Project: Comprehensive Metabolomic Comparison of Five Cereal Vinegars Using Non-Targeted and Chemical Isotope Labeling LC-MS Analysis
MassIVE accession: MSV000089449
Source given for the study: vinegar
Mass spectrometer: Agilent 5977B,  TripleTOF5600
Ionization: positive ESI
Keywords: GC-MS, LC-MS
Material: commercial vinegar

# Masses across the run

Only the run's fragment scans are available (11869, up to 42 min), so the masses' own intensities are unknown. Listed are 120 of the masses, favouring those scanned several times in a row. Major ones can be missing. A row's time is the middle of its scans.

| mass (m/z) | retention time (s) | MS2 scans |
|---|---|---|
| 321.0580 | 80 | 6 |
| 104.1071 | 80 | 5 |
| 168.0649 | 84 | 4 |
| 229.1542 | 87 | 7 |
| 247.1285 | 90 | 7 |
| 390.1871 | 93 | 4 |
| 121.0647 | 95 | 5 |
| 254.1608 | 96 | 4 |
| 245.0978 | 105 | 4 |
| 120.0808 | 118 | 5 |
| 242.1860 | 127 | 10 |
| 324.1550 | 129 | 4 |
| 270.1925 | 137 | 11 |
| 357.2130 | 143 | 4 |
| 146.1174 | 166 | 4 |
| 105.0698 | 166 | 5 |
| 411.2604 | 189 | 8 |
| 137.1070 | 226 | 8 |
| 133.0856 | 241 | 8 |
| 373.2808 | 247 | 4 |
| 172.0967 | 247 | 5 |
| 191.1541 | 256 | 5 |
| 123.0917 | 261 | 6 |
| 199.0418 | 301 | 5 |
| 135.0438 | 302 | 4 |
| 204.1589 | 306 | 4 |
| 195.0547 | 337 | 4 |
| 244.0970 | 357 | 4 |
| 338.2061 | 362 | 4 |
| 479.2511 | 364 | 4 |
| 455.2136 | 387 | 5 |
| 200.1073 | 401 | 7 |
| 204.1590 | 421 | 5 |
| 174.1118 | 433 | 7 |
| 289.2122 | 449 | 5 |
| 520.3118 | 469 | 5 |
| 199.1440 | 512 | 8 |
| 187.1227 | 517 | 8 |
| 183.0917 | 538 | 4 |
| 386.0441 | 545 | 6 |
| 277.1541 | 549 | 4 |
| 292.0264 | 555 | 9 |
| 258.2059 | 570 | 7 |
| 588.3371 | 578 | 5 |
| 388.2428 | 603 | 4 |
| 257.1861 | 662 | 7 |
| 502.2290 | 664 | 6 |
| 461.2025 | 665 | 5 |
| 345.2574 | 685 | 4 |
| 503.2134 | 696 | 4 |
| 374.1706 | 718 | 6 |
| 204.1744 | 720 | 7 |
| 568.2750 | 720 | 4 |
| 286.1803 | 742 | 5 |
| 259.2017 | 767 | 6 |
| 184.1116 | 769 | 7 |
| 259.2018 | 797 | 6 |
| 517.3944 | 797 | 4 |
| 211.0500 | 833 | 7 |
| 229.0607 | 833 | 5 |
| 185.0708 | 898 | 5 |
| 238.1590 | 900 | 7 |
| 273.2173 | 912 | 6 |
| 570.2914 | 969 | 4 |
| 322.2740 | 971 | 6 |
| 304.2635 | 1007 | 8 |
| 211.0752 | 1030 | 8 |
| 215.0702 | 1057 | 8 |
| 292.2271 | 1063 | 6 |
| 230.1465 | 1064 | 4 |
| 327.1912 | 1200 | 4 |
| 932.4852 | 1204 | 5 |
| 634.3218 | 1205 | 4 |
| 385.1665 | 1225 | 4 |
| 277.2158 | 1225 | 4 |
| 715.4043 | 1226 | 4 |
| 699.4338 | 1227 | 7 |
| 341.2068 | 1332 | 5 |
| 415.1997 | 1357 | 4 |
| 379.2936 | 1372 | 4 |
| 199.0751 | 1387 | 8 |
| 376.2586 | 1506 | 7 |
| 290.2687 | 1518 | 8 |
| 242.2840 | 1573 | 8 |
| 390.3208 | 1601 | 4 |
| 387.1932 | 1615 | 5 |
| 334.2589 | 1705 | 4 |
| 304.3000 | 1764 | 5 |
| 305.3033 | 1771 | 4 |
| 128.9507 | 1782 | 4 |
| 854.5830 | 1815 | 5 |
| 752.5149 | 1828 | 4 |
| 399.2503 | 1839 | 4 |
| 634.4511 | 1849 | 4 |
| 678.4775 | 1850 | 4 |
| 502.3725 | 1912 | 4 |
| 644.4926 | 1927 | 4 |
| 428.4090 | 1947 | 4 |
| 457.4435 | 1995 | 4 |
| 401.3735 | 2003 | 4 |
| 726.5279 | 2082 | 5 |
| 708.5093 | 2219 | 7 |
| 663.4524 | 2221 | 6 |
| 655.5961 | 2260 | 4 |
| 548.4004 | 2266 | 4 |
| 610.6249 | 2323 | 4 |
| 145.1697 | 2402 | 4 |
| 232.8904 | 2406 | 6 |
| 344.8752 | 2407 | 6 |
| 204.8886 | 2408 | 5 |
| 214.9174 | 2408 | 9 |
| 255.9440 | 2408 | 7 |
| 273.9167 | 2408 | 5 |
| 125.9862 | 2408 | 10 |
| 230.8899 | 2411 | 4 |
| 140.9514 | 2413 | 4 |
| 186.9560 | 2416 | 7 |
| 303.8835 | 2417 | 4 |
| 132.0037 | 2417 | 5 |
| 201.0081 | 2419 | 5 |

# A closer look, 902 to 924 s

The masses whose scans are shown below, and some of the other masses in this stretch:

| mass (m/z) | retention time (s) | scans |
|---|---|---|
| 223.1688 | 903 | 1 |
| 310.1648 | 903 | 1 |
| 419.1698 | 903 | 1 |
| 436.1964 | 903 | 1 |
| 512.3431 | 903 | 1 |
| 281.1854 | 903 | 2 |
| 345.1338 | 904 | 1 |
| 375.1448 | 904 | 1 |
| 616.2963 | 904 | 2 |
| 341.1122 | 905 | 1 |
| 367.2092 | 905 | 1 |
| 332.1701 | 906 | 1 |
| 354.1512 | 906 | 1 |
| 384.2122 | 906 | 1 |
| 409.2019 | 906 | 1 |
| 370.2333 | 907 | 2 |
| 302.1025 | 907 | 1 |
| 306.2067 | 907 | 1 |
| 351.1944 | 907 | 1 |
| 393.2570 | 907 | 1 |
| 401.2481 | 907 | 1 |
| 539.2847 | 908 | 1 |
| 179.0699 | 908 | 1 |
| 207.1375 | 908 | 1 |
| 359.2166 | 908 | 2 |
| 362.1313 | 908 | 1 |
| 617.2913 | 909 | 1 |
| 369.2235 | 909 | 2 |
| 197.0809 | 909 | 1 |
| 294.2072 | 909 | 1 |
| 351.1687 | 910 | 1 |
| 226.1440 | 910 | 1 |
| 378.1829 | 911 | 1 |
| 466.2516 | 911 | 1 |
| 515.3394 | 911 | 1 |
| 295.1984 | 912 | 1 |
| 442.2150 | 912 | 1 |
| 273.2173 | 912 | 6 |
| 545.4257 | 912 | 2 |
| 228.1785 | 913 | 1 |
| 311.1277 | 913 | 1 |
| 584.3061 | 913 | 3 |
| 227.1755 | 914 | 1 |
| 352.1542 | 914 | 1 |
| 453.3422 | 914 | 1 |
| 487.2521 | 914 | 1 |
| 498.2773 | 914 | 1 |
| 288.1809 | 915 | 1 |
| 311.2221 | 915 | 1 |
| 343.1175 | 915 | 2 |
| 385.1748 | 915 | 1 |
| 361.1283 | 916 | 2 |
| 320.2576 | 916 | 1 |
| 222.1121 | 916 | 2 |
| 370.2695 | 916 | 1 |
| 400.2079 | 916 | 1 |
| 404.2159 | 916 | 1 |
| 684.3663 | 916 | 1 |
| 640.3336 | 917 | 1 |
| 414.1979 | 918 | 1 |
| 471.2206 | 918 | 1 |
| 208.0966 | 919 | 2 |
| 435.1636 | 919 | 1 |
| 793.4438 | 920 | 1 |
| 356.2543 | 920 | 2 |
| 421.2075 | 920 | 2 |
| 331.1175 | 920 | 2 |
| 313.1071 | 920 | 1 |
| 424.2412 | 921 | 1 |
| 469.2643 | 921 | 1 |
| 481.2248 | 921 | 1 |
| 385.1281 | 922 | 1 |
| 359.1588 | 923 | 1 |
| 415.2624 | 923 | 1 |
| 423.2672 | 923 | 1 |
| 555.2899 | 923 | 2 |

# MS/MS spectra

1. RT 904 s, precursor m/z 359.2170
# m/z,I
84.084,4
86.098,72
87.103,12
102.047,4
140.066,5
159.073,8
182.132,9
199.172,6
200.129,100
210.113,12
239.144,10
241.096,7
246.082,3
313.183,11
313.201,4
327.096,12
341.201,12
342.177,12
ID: Ion formula probably C17H31N2O6+. A better scan would help confirm this.
Assigned peaks: 210.113: C11H16NO3+ loss of C6H15NO3; 200.129: C10H18NO3+ loss of C7H13NO3; 86.098: C5H12N+

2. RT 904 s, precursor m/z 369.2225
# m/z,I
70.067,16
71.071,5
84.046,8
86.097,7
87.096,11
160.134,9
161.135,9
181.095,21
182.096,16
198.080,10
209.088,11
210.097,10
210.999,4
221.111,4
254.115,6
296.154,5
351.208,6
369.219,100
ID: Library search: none. Formula: undetermined. Low-mass fragments fit 160.134 C8H18NO2+, 86.097 C5H12N+. Possible markers: 86.097 (leucine or isoleucine immonium).

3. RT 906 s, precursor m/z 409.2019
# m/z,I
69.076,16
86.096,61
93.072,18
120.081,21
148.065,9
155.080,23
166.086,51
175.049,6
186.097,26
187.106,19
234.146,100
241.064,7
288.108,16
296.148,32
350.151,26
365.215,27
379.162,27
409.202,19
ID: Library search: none. Formula: undetermined. Precursor loses CO2 to 365.215. Low-mass fragments fit 120.081 C8H10N+, 86.096 C5H12N+. Possible markers: 120.081 (phenylalanine immonium), 86.096 (leucine or isoleucine immonium).

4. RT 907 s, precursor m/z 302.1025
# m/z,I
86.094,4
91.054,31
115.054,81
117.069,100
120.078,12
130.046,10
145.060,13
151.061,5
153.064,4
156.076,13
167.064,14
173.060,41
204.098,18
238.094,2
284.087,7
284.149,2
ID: Composition C16H16NO5+; not identified further.
Assigned peaks: 173.060: C11H9O2+ loss of C5H7NO3; 117.069: C9H9+ loss of C7H7NO5; 115.054: C9H7+ loss of C7H9NO5; 91.054: C7H7+

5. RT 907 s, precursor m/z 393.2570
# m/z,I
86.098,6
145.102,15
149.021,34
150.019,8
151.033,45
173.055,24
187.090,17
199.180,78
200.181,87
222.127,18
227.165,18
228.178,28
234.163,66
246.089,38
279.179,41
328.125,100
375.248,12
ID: Ion formula probably C21H34N3O4+. What was isolated is the M+1 isotope of that ion.

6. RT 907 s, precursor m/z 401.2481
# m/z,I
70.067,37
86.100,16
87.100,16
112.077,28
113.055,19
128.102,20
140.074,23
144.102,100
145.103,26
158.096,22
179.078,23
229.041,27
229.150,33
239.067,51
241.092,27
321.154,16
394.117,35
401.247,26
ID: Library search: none. Formula: undetermined. Low-mass fragments fit 158.096 C11H12N+, 112.077 C6H10NO+.

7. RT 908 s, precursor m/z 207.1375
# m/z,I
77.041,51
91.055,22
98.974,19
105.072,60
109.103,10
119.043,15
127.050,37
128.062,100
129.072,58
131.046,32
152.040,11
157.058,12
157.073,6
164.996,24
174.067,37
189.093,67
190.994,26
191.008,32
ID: Ion formula probably C13H19O2+. Some main peaks are unassigned, so the spectrum may be mixed.

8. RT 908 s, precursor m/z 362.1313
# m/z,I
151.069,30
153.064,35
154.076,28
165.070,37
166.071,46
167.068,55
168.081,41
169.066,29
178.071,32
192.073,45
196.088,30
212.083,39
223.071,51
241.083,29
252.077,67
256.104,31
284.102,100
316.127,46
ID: Composition C19H21O7+; not identified further. What was isolated is the M+1 isotope of that ion.

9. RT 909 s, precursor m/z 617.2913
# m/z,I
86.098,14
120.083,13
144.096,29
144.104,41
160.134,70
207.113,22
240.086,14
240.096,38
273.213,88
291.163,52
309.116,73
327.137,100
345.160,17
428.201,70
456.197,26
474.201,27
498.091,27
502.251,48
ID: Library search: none. Formula: undetermined. Low-mass fragments fit 160.134 C8H18NO2+, 86.098 C5H12N+.

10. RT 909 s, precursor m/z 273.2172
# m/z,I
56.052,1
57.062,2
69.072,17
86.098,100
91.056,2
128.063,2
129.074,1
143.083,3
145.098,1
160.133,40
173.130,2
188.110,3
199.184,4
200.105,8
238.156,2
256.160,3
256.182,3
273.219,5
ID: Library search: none. Formula candidates: C14H29N2O3+, score 0.49. Low-mass fragments fit 86.098 C5H12N+. Possible markers: 86.098 (leucine or isoleucine immonium).

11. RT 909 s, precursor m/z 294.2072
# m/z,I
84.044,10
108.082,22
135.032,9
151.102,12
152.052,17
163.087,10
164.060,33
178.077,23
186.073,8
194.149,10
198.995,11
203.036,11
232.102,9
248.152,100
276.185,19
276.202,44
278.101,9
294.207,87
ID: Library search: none. Formula: undetermined. Low-mass fragments fit 108.082 C7H10N+, 84.044 C4H6NO+.

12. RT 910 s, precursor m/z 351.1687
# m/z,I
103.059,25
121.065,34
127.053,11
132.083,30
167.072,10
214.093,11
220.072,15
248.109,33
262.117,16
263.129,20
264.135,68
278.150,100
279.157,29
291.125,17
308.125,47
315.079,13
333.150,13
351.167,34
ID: Ion formula probably C21H23N2O3+.

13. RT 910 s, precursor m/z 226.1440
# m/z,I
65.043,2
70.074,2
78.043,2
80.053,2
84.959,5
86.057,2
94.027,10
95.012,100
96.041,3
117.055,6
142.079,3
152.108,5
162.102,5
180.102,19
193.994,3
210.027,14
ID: Ion formula probably C12H20NO3+.
Assigned peaks: 180.102: C10H14NO2+ loss of C2H6O; 117.055: C5H9O3+ loss of C7H11N; 95.012: C5H3O2+ loss of C7H17NO

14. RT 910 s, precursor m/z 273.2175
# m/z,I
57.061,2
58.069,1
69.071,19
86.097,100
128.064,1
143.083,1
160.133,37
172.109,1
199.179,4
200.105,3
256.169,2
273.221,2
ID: Likely formula C14H28N2O3 ([M+H]+, ion C14H29N2O3+). Class: Carboxylic acids and derivatives.
Assigned peaks: 160.133: C8H18NO2+ loss of C6H11NO; 86.097: C5H12N+ loss of C9H17NO3

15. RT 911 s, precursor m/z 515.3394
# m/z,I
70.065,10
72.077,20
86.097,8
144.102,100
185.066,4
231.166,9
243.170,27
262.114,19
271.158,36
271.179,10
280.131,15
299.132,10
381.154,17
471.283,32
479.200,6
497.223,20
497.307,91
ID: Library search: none. Formula: undetermined. Low-mass fragments fit 86.097 C5H12N+, 70.065 C4H8N+.

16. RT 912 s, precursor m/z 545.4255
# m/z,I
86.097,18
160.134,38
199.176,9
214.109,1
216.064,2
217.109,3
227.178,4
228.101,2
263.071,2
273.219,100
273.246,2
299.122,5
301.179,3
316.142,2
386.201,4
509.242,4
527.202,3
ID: Appears at about the same time as scan 14, and the two masses fit one molecule, C14H28N2O3, as [M+H]+ there and [2M+H]+ here. The ion is then C28H57N4O6+.
Assigned peaks: 299.122: C13H19N2O6+; 273.219: C14H29N2O3+; 227.178: C17H23+; 160.134: C8H18NO2+; 86.097: C5H12N+

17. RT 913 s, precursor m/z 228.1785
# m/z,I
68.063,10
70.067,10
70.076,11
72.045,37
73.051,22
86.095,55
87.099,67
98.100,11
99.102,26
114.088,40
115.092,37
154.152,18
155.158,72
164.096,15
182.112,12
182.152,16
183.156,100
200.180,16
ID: Composition C12H23N2O2+; not identified further. What was isolated is the M+1 isotope of that ion.

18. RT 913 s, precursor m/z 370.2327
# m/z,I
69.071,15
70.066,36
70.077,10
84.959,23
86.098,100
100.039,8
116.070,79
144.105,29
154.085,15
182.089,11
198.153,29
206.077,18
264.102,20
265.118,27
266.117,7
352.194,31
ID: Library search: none. Formula: undetermined. Low-mass fragments fit 116.070 C5H10NO2+, 70.066 C4H8N+, 69.071 C5H9+. Possible markers: 70.066 (proline immonium).

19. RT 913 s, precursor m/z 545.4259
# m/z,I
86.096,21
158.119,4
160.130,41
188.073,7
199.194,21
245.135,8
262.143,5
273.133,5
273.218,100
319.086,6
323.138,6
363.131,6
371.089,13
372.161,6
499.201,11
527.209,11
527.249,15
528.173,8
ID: Appears at about the same time as scan 14, and the two masses fit one molecule, C14H28N2O3, as [M+H]+ there and [2M+H]+ here. The ion is then C28H57N4O6+.
Assigned peaks: 273.218: C14H29N2O3+; 262.143: C15H20NO3+; 158.119: C8H16NO2+; 86.096: C5H12N+

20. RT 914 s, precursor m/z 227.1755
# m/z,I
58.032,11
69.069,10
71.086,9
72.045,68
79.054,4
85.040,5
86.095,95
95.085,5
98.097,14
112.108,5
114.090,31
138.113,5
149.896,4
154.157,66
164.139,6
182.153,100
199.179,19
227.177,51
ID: Composition C12H23N2O2+; not identified further. Class: Carboxylic acids and derivatives.
Assigned peaks: 227.177: C12H23N2O2+ (precursor); 199.179: C11H23N2O+ loss of CO; 182.153: C11H20NO+ loss of CH3NO; 114.090: C6H12NO+ loss of C6H11NO; 98.097: C6H12N+ loss of C6H11NO2; 95.085: C7H11+ loss of C5H12N2O2; 86.095: C5H12N+ loss of C7H11NO2; 85.040: C3H5N2O+ loss of C9H18O; 79.054: C6H7+ loss of C6H16N2O2; 72.045: C3H6NO+ loss of C9H17NO; 71.086: C5H11+ loss of C7H12N2O2; 69.069: C5H9+ loss of C7H14N2O2

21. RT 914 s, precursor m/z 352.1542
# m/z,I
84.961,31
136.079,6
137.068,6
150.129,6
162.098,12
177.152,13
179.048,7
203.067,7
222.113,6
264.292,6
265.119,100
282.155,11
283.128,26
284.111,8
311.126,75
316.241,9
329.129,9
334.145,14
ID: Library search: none. Formula: undetermined. Precursor loses H2O to 334.145. Low-mass fragments fit 150.129 C10H16N+.

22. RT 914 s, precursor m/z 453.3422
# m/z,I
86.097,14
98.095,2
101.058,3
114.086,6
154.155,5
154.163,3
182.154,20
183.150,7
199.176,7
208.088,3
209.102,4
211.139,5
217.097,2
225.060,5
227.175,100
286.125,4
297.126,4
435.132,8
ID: Composition C24H45N4O4+; not identified further. Class: Carboxylic acids and derivatives.
Assigned peaks: 227.175: C12H23N2O2+; 211.139: C6H19N4O4+; 183.150: C10H19N2O+; 182.154: C11H20NO+; 86.097: C5H12N+

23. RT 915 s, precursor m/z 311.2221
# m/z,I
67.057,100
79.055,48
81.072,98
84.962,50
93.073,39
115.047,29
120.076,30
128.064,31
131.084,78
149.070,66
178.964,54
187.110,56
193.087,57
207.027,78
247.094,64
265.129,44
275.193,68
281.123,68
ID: Ion formula probably C18H31O4+. This ion alone may not settle the call. Some main peaks are unassigned, so the spectrum may be mixed.

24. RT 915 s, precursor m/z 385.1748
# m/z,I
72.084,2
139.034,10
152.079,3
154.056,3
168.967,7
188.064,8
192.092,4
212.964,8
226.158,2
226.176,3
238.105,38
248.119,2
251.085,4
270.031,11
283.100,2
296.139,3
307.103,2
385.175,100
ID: Ion formula probably C21H25N2O5+.

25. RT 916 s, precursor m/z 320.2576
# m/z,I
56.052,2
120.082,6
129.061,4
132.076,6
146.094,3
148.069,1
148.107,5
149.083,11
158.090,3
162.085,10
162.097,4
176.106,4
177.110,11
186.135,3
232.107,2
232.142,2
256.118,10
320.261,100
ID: Ion formula probably C20H34NO2+.

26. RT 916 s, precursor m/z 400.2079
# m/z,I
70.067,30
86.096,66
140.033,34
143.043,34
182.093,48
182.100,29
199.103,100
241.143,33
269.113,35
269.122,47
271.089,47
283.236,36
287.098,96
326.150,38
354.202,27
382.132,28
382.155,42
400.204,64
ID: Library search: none. Formula: undetermined. Precursor loses CH2O2 to 354.202. Low-mass fragments fit 86.096 C5H12N+. Possible markers: 86.096 (leucine or isoleucine immonium).

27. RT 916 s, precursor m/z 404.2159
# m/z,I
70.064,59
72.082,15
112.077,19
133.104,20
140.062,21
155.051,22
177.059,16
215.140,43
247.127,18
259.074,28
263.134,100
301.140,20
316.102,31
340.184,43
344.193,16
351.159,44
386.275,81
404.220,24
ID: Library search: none. Formula: undetermined. Low-mass fragments fit 72.082 C4H10N+, 70.064 C4H8N+. Possible markers: 70.064 (proline immonium).

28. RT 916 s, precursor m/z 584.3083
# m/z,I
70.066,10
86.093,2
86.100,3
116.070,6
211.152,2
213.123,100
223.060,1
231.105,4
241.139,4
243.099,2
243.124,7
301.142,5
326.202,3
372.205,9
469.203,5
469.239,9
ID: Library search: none. Formula: undetermined. Low-mass fragments fit 116.070 C5H10NO2+, 70.066 C4H8N+.

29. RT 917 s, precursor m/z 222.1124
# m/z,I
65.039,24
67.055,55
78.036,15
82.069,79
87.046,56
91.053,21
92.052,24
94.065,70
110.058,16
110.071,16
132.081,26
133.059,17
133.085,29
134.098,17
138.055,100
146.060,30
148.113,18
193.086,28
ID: Likely formula C12H15NO3 ([M+H]+, ion C12H16NO3+).
Assigned peaks: 193.086: C11H13O3+ loss of CH3N; 148.113: C10H14N+ loss of C2H2O3; 146.060: C9H8NO+ loss of C3H8O2; 138.055: C7H8NO2+ loss of C5H8O; 134.098: C9H12N+ loss of C3H4O3; 132.081: C9H10N+ loss of C3H6O3; 94.065: C6H8N+ loss of C6H8O3; 67.055: C5H7+ loss of C7H9NO3; 65.039: C5H5+ loss of C7H11NO3
Chance of each structure for C12H15NO3 [M+H]+: CC(C)CC1C(=O)OCc2ccc(C=O)n21: 0.11; CCC(C)C1C(=O)OCc2ccc(C=O)n21: 0.08; something else: 0.81

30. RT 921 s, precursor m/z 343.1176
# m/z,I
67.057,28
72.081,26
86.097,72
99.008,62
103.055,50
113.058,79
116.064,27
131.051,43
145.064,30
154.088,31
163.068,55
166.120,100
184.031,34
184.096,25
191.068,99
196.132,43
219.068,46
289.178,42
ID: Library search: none. Formula: undetermined. Low-mass fragments fit 103.055 C8H7+, 99.008 C4H3O3+, 86.097 C5H12N+, 72.081 C4H10N+. Possible markers: 86.097 (leucine or isoleucine immonium).

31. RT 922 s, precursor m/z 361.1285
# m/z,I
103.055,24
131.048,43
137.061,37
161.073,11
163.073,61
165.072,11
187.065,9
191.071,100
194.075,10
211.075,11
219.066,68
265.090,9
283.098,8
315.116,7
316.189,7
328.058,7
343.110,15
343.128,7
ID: Likely formula C19H20O7 ([M+H]+, ion C19H21O7+). A better scan would help confirm this.
Assigned peaks: 283.098: C17H15O4+ loss of C2H6O3; 219.066: C12H11O4+ loss of C7H10O3; 211.075: C14H11O2+ loss of C5H10O5; 191.071: C11H11O3+ loss of C8H10O4; 137.061: C8H9O2+; 103.055: C8H7+

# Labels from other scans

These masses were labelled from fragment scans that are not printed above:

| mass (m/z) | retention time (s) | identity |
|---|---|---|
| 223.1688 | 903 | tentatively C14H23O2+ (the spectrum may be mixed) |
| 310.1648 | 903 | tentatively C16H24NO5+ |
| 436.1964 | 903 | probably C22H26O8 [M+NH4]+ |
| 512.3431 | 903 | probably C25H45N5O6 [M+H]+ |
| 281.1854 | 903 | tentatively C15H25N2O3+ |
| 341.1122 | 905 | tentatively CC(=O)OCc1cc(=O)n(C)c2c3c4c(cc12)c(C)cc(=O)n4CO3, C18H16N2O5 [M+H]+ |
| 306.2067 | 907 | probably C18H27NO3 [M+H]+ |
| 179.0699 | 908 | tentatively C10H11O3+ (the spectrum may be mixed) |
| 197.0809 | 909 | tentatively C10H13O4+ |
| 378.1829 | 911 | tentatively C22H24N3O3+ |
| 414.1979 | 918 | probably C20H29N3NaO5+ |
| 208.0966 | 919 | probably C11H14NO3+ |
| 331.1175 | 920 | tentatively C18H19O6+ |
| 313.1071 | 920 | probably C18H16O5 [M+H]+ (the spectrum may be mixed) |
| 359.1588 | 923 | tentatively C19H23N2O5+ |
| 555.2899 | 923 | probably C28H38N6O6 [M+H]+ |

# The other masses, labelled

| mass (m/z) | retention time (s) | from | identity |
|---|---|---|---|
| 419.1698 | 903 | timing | probably [M+H]+ of the molecule that gives 436.1964 (C22H26O8) |
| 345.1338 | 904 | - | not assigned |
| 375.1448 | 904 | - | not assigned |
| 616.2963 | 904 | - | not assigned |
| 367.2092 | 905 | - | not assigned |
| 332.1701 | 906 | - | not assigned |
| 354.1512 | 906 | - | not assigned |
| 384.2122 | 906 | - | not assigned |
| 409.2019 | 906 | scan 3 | not assigned |
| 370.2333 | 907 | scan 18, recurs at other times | not assigned (perhaps background, or a peak's tail) |
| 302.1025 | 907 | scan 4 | C16H16NO5+ |
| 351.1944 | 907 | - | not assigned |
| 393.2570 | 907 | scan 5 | perhaps an isotope peak of C21H34N3O4+ |
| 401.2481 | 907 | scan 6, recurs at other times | not assigned (perhaps background, or a peak's tail) |
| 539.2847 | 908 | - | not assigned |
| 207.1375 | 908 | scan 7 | tentatively C13H19O2+ (the spectrum may be mixed) |
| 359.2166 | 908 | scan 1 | tentatively C17H31N2O6+ |
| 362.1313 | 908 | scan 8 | perhaps an isotope peak of C19H21O7+ |
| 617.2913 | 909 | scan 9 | not assigned |
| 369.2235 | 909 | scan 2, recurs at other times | not assigned (perhaps background, or a peak's tail) |
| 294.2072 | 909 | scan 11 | not assigned |
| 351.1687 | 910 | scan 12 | tentatively C21H23N2O3+ |
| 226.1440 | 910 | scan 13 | tentatively C12H20NO3+ |
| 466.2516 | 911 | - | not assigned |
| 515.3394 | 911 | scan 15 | not assigned |
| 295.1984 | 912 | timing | probably [M+Na]+ of the molecule that gives 273.2173 (C14H28N2O3) |
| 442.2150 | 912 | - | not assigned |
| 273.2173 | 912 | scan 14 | probably C14H28N2O3 [M+H]+ |
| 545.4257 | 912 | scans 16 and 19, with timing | probably [2M+H]+ of the molecule that gives 273.2173 (C14H28N2O3) |
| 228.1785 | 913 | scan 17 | perhaps an isotope peak of C12H23N2O2+ |
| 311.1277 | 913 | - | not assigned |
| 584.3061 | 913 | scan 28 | not assigned |
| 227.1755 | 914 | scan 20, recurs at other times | C12H23N2O2+ (perhaps background, or a peak's tail) |
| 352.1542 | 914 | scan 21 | not assigned |
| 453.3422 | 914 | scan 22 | C24H45N4O4+ |
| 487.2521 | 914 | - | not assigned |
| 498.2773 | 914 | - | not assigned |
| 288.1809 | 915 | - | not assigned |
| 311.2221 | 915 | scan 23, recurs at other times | tentatively C18H31O4+ (the spectrum may be mixed) (perhaps background, or a peak's tail) |
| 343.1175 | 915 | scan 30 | not assigned |
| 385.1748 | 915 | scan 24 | tentatively C21H25N2O5+ |
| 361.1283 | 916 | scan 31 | probably C19H20O7 [M+H]+ |
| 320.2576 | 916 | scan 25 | tentatively C20H34NO2+ |
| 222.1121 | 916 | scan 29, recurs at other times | probably C12H15NO3 [M+H]+ (perhaps background, or a peak's tail) |
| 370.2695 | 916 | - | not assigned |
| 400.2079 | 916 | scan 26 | not assigned |
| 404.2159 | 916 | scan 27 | not assigned |
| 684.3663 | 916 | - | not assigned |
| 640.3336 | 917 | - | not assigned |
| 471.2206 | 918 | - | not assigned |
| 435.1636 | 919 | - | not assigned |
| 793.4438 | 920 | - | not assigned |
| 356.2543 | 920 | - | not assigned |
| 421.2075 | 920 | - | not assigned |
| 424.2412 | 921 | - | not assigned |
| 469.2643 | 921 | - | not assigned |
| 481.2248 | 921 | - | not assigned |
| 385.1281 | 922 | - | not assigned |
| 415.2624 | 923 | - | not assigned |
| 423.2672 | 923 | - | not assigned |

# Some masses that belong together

- At 903 s, 2 masses probably come from one molecule, C22H26O8: 436.1964 [M+NH4]+ and 419.1698 [M+H]+.
- At 912 s, 3 masses probably come from one molecule, C14H28N2O3: 273.2173 [M+H]+, 295.1984 [M+Na]+ and 545.4257 [2M+H]+.